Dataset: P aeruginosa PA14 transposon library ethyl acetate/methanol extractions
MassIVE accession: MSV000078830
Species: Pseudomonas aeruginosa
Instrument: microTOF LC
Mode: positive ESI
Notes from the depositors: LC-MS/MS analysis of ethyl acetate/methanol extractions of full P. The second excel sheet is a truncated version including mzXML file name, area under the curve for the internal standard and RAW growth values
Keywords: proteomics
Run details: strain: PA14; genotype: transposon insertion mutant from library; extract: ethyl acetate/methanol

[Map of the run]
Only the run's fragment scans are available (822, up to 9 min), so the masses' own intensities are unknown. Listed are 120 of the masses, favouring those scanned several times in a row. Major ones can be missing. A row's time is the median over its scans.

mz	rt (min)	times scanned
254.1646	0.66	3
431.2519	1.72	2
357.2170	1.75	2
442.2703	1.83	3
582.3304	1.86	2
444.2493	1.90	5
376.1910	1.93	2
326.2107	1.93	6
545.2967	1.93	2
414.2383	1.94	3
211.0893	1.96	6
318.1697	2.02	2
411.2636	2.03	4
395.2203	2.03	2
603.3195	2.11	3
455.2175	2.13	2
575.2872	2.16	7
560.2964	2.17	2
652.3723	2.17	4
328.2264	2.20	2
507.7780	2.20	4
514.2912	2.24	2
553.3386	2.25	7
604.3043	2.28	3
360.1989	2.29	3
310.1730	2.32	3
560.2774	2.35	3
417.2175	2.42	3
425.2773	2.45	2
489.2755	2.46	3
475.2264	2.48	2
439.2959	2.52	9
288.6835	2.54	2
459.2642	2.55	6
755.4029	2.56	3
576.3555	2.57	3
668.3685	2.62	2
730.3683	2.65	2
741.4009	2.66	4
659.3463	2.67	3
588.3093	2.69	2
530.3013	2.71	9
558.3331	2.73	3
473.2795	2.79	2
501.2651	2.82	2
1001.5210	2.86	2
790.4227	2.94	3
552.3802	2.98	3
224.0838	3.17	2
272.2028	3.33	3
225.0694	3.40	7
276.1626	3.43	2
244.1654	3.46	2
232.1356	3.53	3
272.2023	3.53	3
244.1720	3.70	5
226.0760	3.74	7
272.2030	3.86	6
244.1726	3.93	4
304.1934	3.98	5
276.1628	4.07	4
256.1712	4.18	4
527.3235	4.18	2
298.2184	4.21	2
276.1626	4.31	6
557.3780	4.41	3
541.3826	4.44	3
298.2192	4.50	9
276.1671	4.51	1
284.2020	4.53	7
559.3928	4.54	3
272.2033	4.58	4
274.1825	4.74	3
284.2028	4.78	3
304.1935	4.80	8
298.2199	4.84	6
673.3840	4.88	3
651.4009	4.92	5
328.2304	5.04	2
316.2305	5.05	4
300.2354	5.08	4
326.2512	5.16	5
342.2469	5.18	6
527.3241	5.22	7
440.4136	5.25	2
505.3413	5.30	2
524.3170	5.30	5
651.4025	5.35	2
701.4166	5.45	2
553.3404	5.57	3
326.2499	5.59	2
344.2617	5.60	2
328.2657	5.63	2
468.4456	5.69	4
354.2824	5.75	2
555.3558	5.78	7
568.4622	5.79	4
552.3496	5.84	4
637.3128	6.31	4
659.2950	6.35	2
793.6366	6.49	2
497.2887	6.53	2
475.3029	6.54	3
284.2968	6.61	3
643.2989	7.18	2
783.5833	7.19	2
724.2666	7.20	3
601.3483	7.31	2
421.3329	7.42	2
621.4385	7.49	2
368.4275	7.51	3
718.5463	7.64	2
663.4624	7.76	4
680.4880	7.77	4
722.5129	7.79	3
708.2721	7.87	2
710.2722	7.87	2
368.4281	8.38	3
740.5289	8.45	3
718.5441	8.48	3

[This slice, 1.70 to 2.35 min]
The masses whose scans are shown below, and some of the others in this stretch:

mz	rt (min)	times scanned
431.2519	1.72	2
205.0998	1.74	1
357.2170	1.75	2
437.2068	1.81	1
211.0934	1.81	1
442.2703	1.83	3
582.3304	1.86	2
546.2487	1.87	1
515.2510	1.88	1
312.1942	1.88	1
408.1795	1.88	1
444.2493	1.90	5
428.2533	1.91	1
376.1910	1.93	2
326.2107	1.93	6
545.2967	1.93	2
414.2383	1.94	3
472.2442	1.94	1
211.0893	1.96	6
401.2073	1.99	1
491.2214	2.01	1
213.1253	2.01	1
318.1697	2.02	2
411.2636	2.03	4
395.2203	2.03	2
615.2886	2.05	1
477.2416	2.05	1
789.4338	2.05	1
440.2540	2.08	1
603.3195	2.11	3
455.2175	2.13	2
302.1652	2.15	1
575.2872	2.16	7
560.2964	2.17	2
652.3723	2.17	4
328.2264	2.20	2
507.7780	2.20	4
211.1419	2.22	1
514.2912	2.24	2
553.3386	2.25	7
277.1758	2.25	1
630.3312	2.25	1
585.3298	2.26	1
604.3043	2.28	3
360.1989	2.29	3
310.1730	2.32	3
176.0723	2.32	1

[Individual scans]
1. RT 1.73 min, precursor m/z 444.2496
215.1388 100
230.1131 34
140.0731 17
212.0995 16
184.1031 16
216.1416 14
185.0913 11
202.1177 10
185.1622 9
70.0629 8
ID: Likely formula C19H33N5O7 ([M+H]+, ion C19H34N5O7+).
Candidates for C19H33N5O7 [M+H]+, with the chance of each:
- CC(C)C(NC(=O)C1CCCN1C(=O)C(NC(=O)C(N)CCC(N)=O)C(C)O)C(=O)O (in silico) 0.14
- CC(C)C(NC(=O)C1CCCN1C(=O)C(CCC(N)=O)NC(=O)C(N)C(C)O)C(=O)O (in silico) 0.03
- none of these 0.83
Peak assignments:
- m/z 230.1131 C9H16N3O4+
- m/z 215.1388 C10H19N2O3+
- m/z 202.1177 C8H16N3O3+
- m/z 185.0913 C8H13N2O3+

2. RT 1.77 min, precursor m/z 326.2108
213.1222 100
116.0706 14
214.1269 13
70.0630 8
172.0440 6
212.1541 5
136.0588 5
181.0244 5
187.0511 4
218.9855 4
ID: Likely formula C16H27N3O4 ([M+H]+, ion C16H28N3O4+). A better scan would help confirm this.
Candidates for C16H27N3O4 [M+H]+, with the chance of each:
- Ile-Pro-Pro, CCC(C)C(N)C(=O)N1CCCC1C(=O)N1CCCC1C(=O)O 0.28
- Leu-Pro-Pro, CC(C)CC(N)C(=O)N1CCCC1C(=O)N1CCCC1C(=O)O 0.24
- none of these 0.48
Peak assignments:
- m/z 213.1222 C10H17N2O3+
- m/z 136.0588 C4H10NO4+
- m/z 116.0706 C5H10NO2+

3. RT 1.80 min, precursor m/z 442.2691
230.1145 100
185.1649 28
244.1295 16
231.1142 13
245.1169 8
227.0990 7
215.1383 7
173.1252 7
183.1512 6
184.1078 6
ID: Best ion formula, uncertain: C20H36N5O6+. A better scan would help confirm this.
Peak assignments:
- m/z 244.1295 C10H18N3O4+
- m/z 230.1145 C9H16N3O4+
- m/z 227.0990 C5H15N4O6+
- m/z 215.1383 C10H19N2O3+
- m/z 185.1649 C10H21N2O+
- m/z 184.1078 C8H14N3O2+
- m/z 183.1512 C10H19N2O+

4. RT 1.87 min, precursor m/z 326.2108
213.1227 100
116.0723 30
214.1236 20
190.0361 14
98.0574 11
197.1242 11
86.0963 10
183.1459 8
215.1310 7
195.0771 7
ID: Likely formula C16H27N3O4 ([M+H]+, ion C16H28N3O4+). A better scan would help confirm this.
Candidates for C16H27N3O4 [M+H]+, with the chance of each:
- Ile-Pro-Pro, CCC(C)C(N)C(=O)N1CCCC1C(=O)N1CCCC1C(=O)O 0.31
- Leu-Pro-Pro, CC(C)CC(N)C(=O)N1CCCC1C(=O)N1CCCC1C(=O)O 0.28
- none of these 0.41
Peak assignments:
- m/z 213.1227 C10H17N2O3+
- m/z 195.0771 C9H11N2O3+
- m/z 116.0723 C5H10NO2+
- m/z 86.0963 C5H12N+

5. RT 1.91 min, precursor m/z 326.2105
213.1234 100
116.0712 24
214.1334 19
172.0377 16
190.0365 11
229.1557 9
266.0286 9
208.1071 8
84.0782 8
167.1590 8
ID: Likely formula C16H27N3O4 ([M+H]+, ion C16H28N3O4+). A better scan would help confirm this.
Candidates for C16H27N3O4 [M+H]+, with the chance of each:
- Ile-Pro-Pro, CCC(C)C(N)C(=O)N1CCCC1C(=O)N1CCCC1C(=O)O 0.29
- Leu-Pro-Pro, CC(C)CC(N)C(=O)N1CCCC1C(=O)N1CCCC1C(=O)O 0.27
- none of these 0.44
Peak assignments:
- m/z 229.1557 C11H21N2O3+
- m/z 214.1334 C13H16N3+
- m/z 213.1234 C10H17N2O3+
- m/z 208.1071 C10H14N3O2+
- m/z 172.0377 C10H6NO2+
- m/z 116.0712 C5H10NO2+

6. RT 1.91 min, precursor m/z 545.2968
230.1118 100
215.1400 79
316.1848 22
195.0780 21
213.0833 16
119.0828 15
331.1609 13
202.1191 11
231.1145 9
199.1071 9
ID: Likely formula C23H40N6O9 ([M+H]+, ion C23H41N6O9+). A better scan would help confirm this.
Candidates for C23H40N6O9 [M+H]+, with the chance of each:
- CC(C)C(NC(=O)C1CCCN1C(=O)C(NC(=O)C(CCC(N)=O)NC(=O)C(N)C(C)O)C(C)O)C(=O)O (in silico) 0.09
- CCC(C)C(N)C(=O)NC(C(=O)NC(C(=O)NC(CC(N)=O)C(=O)N1CCCC1C(=O)O)C(C)O)C(C)O 0.07
- none of these 0.84
Peak assignments:
- m/z 215.1400 C10H19N2O3+
- m/z 213.0833 C4H13N4O6+
- m/z 202.1191 C8H16N3O3+
- m/z 199.1071 C9H15N2O3+
- m/z 195.0780 C9H11N2O3+
- m/z 119.0828 C4H11N2O2+

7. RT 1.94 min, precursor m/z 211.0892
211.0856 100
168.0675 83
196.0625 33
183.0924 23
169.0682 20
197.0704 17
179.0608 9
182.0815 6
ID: [M+H]+ of C13H10N2O, probably Pyocyanin, C[n+]1c2ccccc2nc2c([O-])cccc21.
Candidates for C13H10N2O [M+H]+, with the chance of each:
- Pyocyanin, C[n+]1c2ccccc2nc2c([O-])cccc21 0.88
- none of these 0.12
Peak assignments:
- m/z 211.0856 C13H11N2O+ precursor
- m/z 197.0704 C12H9N2O+
- m/z 183.0924 C12H11N2+
- m/z 179.0608 C12H7N2+

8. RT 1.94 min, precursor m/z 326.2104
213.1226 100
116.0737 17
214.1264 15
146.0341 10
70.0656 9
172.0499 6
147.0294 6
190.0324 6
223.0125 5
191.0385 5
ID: Likely formula C16H27N3O4 ([M+H]+, ion C16H28N3O4+). A better scan would help confirm this.
Candidates for C16H27N3O4 [M+H]+, with the chance of each:
- Ile-Pro-Pro, CCC(C)C(N)C(=O)N1CCCC1C(=O)N1CCCC1C(=O)O 0.29
- Leu-Pro-Pro, CC(C)CC(N)C(=O)N1CCCC1C(=O)N1CCCC1C(=O)O 0.27
- none of these 0.44
Peak assignments:
- m/z 213.1226 C10H17N2O3+
- m/z 172.0499 C9H6N3O+
- m/z 146.0341 C7H4N3O+
- m/z 70.0656 C4H8N+

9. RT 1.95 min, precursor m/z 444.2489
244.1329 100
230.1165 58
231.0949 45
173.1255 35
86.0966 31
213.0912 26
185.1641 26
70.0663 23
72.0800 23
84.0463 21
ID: Likely formula C19H33N5O7 ([M+H]+, ion C19H34N5O7+). A better scan would help confirm this.
Peak assignments:
- m/z 244.1329 C15H18NO2+
- m/z 230.1165 C14H16NO2+
- m/z 213.0912 C14H13O2+
- m/z 185.1641 C10H21N2O+
- m/z 86.0966 C5H12N+
- m/z 72.0800 C4H10N+
- m/z 70.0663 C4H8N+

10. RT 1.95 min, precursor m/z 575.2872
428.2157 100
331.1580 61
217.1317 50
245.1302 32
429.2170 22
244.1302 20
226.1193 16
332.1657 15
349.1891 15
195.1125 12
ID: Tentatively NC(=O)CCC(NC(=O)C1CCCN1C(=O)C1CCCN1C(=O)C(N)Cc1ccccc1)C(=O)NC(CO)C(=O)O or a related isomer (C27H38N6O8, [M+H]+). Class: Polypeptides. A better scan would help confirm this.
Peak assignments:
- m/z 332.1657 C22H22NO2+
- m/z 244.1302 C10H18N3O4+
- m/z 226.1193 C10H16N3O3+
- m/z 195.1125 C10H15N2O2+

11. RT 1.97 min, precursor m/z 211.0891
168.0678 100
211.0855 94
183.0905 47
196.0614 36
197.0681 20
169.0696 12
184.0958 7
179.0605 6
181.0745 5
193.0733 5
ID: [M+H]+ of C13H10N2O, probably Pyocyanin, C[n+]1c2ccccc2nc2c([O-])cccc21. Class: Diazanaphthalenes.
Candidates for C13H10N2O [M+H]+, with the chance of each:
- Pyocyanin, C[n+]1c2ccccc2nc2c([O-])cccc21 0.90
- none of these 0.10
Peak assignments:
- m/z 211.0855 C13H11N2O+ precursor
- m/z 183.0905 C12H11N2+
- m/z 181.0745 C12H9N2+
- m/z 179.0605 C12H7N2+

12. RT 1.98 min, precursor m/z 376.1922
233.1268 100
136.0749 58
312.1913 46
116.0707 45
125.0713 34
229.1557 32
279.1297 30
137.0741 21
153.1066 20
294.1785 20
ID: Best ion formula, uncertain: C16H30N3O5S+. This spectrum alone may not be enough to confirm it.
Peak assignments:
- m/z 312.1913 C15H26N3O4+
- m/z 294.1785 C15H24N3O3+
- m/z 233.1268 C13H17N2O2+
- m/z 229.1557 C11H21N2O3+
- m/z 137.0741 C4H13N2OS+
- m/z 136.0749 C8H10NO+
- m/z 125.0713 C6H9N2O+
- m/z 116.0707 C5H10NO2+

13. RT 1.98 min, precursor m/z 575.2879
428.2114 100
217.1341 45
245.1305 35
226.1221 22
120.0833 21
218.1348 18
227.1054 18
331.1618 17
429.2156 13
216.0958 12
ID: Tentatively NC(=O)CCC(NC(=O)C1CCCN1C(=O)C1CCCN1C(=O)C(N)Cc1ccccc1)C(=O)NC(CO)C(=O)O or a related isomer (C27H38N6O8, [M+H]+). A better scan would help confirm this.
Peak assignments:
- m/z 226.1221 C15H16NO+
- m/z 217.1341 C13H17N2O+

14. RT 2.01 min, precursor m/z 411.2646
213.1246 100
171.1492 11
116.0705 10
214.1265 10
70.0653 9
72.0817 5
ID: Likely CC(C)C(N)C(=O)NC(C(=O)N1CCCC1C(=O)N1CCCC1C(=O)O)C(C)C or a close isomer (C20H34N4O5, [M+H]+). Class: Polypeptides.
Peak assignments:
- m/z 213.1246 C10H17N2O3+
- m/z 171.1492 C9H19N2O+
- m/z 116.0705 C5H10NO2+
- m/z 72.0817 C4H10N+
- m/z 70.0653 C4H8N+

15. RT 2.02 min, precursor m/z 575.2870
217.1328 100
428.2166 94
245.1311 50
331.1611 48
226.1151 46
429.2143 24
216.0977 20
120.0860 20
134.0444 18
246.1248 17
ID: Tentatively NC(=O)CCC(NC(=O)C1CCCN1C(=O)C1CCCN1C(=O)C(N)Cc1ccccc1)C(=O)NC(CO)C(=O)O or a related isomer (C27H38N6O8, [M+H]+). Class: Polypeptides. A better scan would help confirm this.
Peak assignments:
- m/z 429.2143 C22H29N4O5+
- m/z 226.1151 C5H16N5O5+
- m/z 217.1328 C13H17N2O+
- m/z 216.0977 C8H14N3O4+

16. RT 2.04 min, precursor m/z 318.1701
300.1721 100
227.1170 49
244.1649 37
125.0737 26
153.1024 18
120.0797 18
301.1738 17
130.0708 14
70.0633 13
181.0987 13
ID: Best ion formula, uncertain: C18H24NO4+. A better scan would help confirm this. Some main peaks are unassigned, so the spectrum may be mixed.

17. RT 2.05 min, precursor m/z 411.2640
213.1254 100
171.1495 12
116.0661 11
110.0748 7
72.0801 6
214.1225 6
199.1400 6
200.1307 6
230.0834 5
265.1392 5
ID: Best ion formula, uncertain: C20H35N4O5+.
Candidates for C20H34N4O5 [M+H]+, with the chance of each:
- CC(C)C(N)C(=O)NC(C(=O)N1CCCC1C(=O)N1CCCC1C(=O)O)C(C)C 0.39
- none of these 0.61
Peak assignments:
- m/z 214.1225 C14H16NO+
- m/z 171.1495 C9H19N2O+
- m/z 72.0801 C4H10N+

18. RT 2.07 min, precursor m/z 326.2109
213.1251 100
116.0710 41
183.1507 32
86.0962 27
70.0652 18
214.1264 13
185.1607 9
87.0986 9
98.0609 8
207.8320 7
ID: Tentatively Ile-Pro-Pro, CCC(C)C(N)C(=O)N1CCCC1C(=O)N1CCCC1C(=O)O or a related isomer (C16H27N3O4, [M+H]+). Class: Polypeptides.
Candidates for C16H27N3O4 [M+H]+, with the chance of each:
- Ile-Pro-Pro, CCC(C)C(N)C(=O)N1CCCC1C(=O)N1CCCC1C(=O)O 0.32
- Leu-Pro-Pro, CC(C)CC(N)C(=O)N1CCCC1C(=O)N1CCCC1C(=O)O 0.26
- none of these 0.42
Peak assignments:
- m/z 183.1507 C10H19N2O+
- m/z 116.0710 C5H10NO2+
- m/z 98.0609 C5H8NO+
- m/z 86.0962 C5H12N+
- m/z 70.0652 C4H8N+

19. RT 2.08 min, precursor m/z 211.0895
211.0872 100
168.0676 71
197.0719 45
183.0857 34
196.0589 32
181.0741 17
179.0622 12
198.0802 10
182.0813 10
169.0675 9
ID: Tentatively Pyocyanin, C[n+]1c2ccccc2nc2c([O-])cccc21 (C13H10N2O, [M+H]+). Class: Diazanaphthalenes.
Candidates, with the chance of each:
- Pyocyanin, C[n+]1c2ccccc2nc2c([O-])cccc21 as [M+H]+ 0.51
- C[n+]1c2ccccc2nc2cc(O)ccc21 as [M]+ 0.05
- none of these 0.44
Peak assignments:
- m/z 211.0872 C13H11N2O+ precursor
- m/z 197.0719 C12H9N2O+
- m/z 181.0741 C12H9N2+
- m/z 179.0622 C12H7N2+

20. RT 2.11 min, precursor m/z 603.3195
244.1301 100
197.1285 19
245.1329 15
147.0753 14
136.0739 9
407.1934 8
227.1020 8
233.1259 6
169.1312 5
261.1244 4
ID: Likely CC(C)C(N)C(=O)N1CCCC1C(=O)NC(Cc1ccc(O)cc1)C(=O)N1CCCC1C(=O)NC(CCC(N)=O)C(=O)O or a close isomer (C29H42N6O8, [M+H]+). Class: Polypeptides.
Peak assignments:
- m/z 244.1301 C10H18N3O4+
- m/z 197.1285 C10H17N2O2+
- m/z 147.0753 C5H11N2O3+

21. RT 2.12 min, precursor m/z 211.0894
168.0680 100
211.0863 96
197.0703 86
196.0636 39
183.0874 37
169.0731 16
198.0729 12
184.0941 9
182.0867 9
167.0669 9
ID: [M+H]+ of C13H10N2O, probably Pyocyanin, C[n+]1c2ccccc2nc2c([O-])cccc21.
Candidates for C13H10N2O [M+H]+, with the chance of each:
- Pyocyanin, C[n+]1c2ccccc2nc2c([O-])cccc21 0.86
- none of these 0.14
Peak assignments:
- m/z 211.0863 C13H11N2O+ precursor
- m/z 197.0703 C12H9N2O+

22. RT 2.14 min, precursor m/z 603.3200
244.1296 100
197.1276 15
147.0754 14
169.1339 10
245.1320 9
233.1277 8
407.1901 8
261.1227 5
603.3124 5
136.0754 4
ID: Likely CC(C)C(N)C(=O)N1CCCC1C(=O)NC(Cc1ccc(O)cc1)C(=O)N1CCCC1C(=O)NC(CCC(N)=O)C(=O)O or a close isomer (C29H42N6O8, [M+H]+). Class: Polypeptides.
Peak assignments:
- m/z 603.3124 C29H43N6O8+ precursor
- m/z 261.1227 C14H17N2O3+
- m/z 244.1296 C10H18N3O4+
- m/z 233.1277 C13H17N2O2+
- m/z 197.1276 C10H17N2O2+
- m/z 169.1339 C9H17N2O+
- m/z 147.0754 C5H11N2O3+
- m/z 136.0754 C8H10NO+

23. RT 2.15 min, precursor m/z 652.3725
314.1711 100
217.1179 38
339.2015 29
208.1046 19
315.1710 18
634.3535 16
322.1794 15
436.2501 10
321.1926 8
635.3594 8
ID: Likely formula C30H49N7O9 ([M+H]+, ion C30H50N7O9+). Class: Polypeptides.
Candidates for C30H49N7O9 [M+H]+, with the chance of each:
- CC(C)CC(NC(=O)C1CCCN1C(=O)C(N)CCC(N)=O)C(=O)N1CCCC1C(=O)N1CCCC1C(=O)NC(C(=O)O)C(C)O (in silico) 0.13
- none of these 0.87
Peak assignments:
- m/z 634.3535 C30H48N7O8+
- m/z 208.1046 C5H14N5O4+

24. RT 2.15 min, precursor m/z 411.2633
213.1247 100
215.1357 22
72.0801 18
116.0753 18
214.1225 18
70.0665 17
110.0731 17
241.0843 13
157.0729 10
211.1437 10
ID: Tentatively CC(C)C(N)C(=O)NC(C(=O)N1CCCC1C(=O)N1CCCC1C(=O)O)C(C)C or a related isomer (C20H34N4O5, [M+H]+). A better scan would help confirm this.
Peak assignments:
- m/z 241.0843 C10H13N2O5+
- m/z 214.1225 C14H16NO+
- m/z 213.1247 C10H17N2O3+
- m/z 211.1437 C11H19N2O2+
- m/z 157.0729 C5H9N4O2+
- m/z 72.0801 C4H10N+
- m/z 70.0665 C4H8N+

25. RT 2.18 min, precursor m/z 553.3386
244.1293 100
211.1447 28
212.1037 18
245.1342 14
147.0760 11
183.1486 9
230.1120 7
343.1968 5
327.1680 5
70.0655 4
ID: Tentatively CC(C)CC(N)C(=O)N1CCCC1C(=O)NC(C(=O)N1CCCC1C(=O)NC(CCC(N)=O)C(=O)O)C(C)C or a related isomer (C26H44N6O7, [M+H]+).
Peak assignments:
- m/z 327.1680 C14H23N4O5+
- m/z 244.1293 C10H18N3O4+
- m/z 212.1037 C9H14N3O3+
- m/z 211.1447 C11H19N2O2+
- m/z 183.1486 C10H19N2O+
- m/z 147.0760 C5H11N2O3+
- m/z 70.0655 C4H8N+

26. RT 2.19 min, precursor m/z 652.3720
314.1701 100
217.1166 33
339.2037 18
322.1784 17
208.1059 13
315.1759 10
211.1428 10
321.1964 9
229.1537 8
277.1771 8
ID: Likely formula C30H49N7O9 ([M+H]+, ion C30H50N7O9+). Class: Polypeptides.
Candidates for C30H49N7O9 [M+H]+, with the chance of each:
- CC(C)CC(NC(=O)C1CCCN1C(=O)C(N)CCC(N)=O)C(=O)N1CCCC1C(=O)N1CCCC1C(=O)NC(C(=O)O)C(C)O (in silico) 0.13
- none of these 0.87
Peak assignments:
- m/z 321.1964 C21H25N2O+
- m/z 229.1537 C11H21N2O3+
- m/z 211.1428 C11H19N2O2+

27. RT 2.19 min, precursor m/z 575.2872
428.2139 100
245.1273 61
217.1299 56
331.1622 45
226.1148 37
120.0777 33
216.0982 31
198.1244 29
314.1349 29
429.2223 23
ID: Tentatively NC(=O)CCC(NC(=O)C1CCCN1C(=O)C1CCCN1C(=O)C(N)Cc1ccccc1)C(=O)NC(CO)C(=O)O or a related isomer (C27H38N6O8, [M+H]+). A better scan would help confirm this.
Peak assignments:
- m/z 245.1273 C14H17N2O2+
- m/z 226.1148 C5H16N5O5+
- m/z 217.1299 C8H17N4O3+
- m/z 216.0982 C8H14N3O4+
- m/z 198.1244 C9H16N3O2+
- m/z 120.0777 C3H10N3O2+

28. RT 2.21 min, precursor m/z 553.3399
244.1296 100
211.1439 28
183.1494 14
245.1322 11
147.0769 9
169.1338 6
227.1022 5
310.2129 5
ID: Tentatively CC(C)CC(N)C(=O)N1CCCC1C(=O)NC(C(=O)N1CCCC1C(=O)NC(CCC(N)=O)C(=O)O)C(C)C or a related isomer (C26H44N6O7, [M+H]+).
Peak assignments:
- m/z 244.1296 C10H18N3O4+
- m/z 211.1439 C11H19N2O2+
- m/z 183.1494 C10H19N2O+
- m/z 169.1338 C9H17N2O+
- m/z 147.0769 C5H11N2O3+

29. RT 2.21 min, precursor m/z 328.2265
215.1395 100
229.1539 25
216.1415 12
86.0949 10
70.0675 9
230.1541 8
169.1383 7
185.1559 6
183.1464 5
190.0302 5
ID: Best ion formula, uncertain: C16H30N3O4+. A better scan would help confirm this.
Candidates for C16H29N3O4 [M+H]+, with the chance of each:
- CCC(C)C(NC(=O)C1CCCN1C(=O)C(N)C(C)C)C(=O)O 0.16
- Diprotin B, CC(C)CC(NC(=O)C1CCCN1C(=O)C(N)C(C)C)C(=O)O 0.09
- Ile-Pro-Val, CCC(C)C(N)C(=O)N1CCCC1C(=O)NC(C(=O)O)C(C)C 0.08
- none of these 0.67
Peak assignments:
- m/z 230.1541 C15H20NO+
- m/z 229.1539 C11H21N2O3+
- m/z 215.1395 C10H19N2O3+
- m/z 86.0949 C5H12N+

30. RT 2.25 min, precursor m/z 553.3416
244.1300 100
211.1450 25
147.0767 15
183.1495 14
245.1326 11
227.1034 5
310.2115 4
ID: Tentatively CC(C)CC(N)C(=O)N1CCCC1C(=O)NC(C(=O)N1CCCC1C(=O)NC(CCC(N)=O)C(=O)O)C(C)C or a related isomer (C26H44N6O7, [M+H]+).
Peak assignments:
- m/z 244.1300 C10H18N3O4+
- m/z 211.1450 C11H19N2O2+
- m/z 183.1495 C10H19N2O+
- m/z 147.0767 C5H11N2O3+

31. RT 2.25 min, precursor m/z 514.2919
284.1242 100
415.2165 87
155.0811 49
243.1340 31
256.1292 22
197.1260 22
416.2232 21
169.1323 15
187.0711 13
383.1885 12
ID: Likely formula C23H39N5O8 ([M+H]+, ion C23H40N5O8+). A better scan would help confirm this.
Peak assignments:
- m/z 416.2232 C20H34NO8+
- m/z 415.2165 C18H31N4O7+
- m/z 383.1885 C17H27N4O6+
- m/z 284.1242 C12H18N3O5+
- m/z 256.1292 C11H18N3O4+
- m/z 243.1340 C11H19N2O4+
- m/z 197.1260 C5H17N4O4+
- m/z 187.0711 C7H11N2O4+
- m/z 169.1323 C9H17N2O+
- m/z 155.0811 C7H11N2O2+

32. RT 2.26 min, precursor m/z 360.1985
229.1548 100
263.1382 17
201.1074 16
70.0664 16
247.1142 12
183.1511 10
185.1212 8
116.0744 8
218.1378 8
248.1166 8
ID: Best ion formula, uncertain: C16H30N3O4S+.
Candidates for C16H29N3O4S [M+H]+, with the chance of each:
- Met-Pro-Ile, CCC(C)C(NC(=O)C1CCCN1C(=O)C(N)CCSC)C(=O)O 0.39
- Met-Pro-Leu, CSCCC(N)C(=O)N1CCCC1C(=O)NC(CC(C)C)C(=O)O 0.05
- none of these 0.56
Peak assignments:
- m/z 263.1382 C14H19N2O3+
- m/z 247.1142 C15H19OS+
- m/z 229.1548 C11H21N2O3+
- m/z 218.1378 C10H20NO4+
- m/z 201.1074 C9H17N2OS+
- m/z 183.1511 C10H19N2O+
- m/z 70.0664 C4H8N+

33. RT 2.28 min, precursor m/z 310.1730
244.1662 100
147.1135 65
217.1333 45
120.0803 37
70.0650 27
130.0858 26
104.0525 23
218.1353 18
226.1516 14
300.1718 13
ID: Best ion formula, uncertain: C19H21FN3+. A better scan would help confirm this. Some main peaks are unassigned, so the spectrum may be mixed.

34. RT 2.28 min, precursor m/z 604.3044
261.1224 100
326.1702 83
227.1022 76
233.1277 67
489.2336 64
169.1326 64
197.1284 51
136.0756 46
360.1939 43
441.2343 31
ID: Likely beta-casochemotide-1, CC(C)C(NC(=O)C1CCCN1C(=O)C(N)Cc1ccc(O)cc1)C(=O)NC(CCC(=O)O)C(=O)N1CCCC1C(=O)O or a close isomer (C29H41N5O9, [M+H]+). Class: Polypeptides.
Peak assignments:
- m/z 489.2336 C24H33N4O7+
- m/z 261.1224 C14H17N2O3+
- m/z 233.1277 C13H17N2O2+
- m/z 227.1022 C10H15N2O4+
- m/z 197.1284 C10H17N2O2+
- m/z 169.1326 C9H17N2O+
- m/z 136.0756 C8H10NO+

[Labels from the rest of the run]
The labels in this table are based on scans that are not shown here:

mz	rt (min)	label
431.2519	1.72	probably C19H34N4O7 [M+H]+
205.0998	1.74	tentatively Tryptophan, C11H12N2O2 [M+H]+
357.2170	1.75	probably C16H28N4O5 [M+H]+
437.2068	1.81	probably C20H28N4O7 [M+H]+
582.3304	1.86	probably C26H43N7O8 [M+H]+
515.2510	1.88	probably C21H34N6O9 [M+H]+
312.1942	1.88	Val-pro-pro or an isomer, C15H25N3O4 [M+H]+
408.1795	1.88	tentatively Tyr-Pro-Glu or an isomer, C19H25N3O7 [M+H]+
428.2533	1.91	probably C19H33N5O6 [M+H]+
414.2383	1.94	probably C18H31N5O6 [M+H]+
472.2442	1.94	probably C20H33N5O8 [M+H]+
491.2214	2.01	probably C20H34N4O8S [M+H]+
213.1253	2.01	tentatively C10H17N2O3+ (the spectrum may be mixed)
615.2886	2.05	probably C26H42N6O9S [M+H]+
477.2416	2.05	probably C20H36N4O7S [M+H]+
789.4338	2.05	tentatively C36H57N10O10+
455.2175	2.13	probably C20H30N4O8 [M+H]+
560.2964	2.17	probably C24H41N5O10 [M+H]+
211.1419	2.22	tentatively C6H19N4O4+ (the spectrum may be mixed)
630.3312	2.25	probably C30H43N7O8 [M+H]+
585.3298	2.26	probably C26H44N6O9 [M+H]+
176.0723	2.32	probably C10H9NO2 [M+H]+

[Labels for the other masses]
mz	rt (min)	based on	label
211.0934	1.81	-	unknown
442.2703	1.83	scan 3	tentatively C20H36N5O6+
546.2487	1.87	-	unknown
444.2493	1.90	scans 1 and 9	probably C19H33N5O7 [M+H]+
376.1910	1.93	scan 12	tentatively C16H30N3O5S+
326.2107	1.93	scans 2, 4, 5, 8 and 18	tentatively Ile-Pro-Pro or an isomer, C16H27N3O4 [M+H]+
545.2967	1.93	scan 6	probably C23H40N6O9 [M+H]+
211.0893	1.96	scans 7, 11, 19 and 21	likely Pyocyanin, C13H10N2O [M+H]+
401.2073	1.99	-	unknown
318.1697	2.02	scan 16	tentatively C18H24NO4+ (the spectrum may be mixed)
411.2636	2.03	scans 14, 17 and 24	likely CC(C)C(N)C(=O)NC(C(=O)N1CCCC1C(=O)N1CCCC1C(=O)O)C(C)C or an isomer, C20H34N4O5 [M+H]+
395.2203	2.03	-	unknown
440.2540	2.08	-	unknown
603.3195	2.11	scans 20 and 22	likely CC(C)C(N)C(=O)N1CCCC1C(=O)NC(Cc1ccc(O)cc1)C(=O)N1CCCC1C(=O)NC(CCC(N)=O)C(=O)O or an isomer, C29H42N6O8 [M+H]+
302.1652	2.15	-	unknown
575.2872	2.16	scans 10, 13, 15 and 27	tentatively NC(=O)CCC(NC(=O)C1CCCN1C(=O)C1CCCN1C(=O)C(N)Cc1ccccc1)C(=O)NC(CO)C(=O)O or an isomer, C27H38N6O8 [M+H]+
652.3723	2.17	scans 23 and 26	probably C30H49N7O9 [M+H]+
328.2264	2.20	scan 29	tentatively C16H30N3O4+
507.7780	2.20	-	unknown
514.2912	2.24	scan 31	probably C23H39N5O8 [M+H]+
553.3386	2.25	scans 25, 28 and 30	tentatively CC(C)CC(N)C(=O)N1CCCC1C(=O)NC(C(=O)N1CCCC1C(=O)NC(CCC(N)=O)C(=O)O)C(C)C or an isomer, C26H44N6O7 [M+H]+
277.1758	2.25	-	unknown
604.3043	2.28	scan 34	likely beta-casochemotide-1 or an isomer, C29H41N5O9 [M+H]+
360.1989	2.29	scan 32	tentatively C16H30N3O4S+
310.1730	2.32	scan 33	tentatively C19H21FN3+ (the spectrum may be mixed)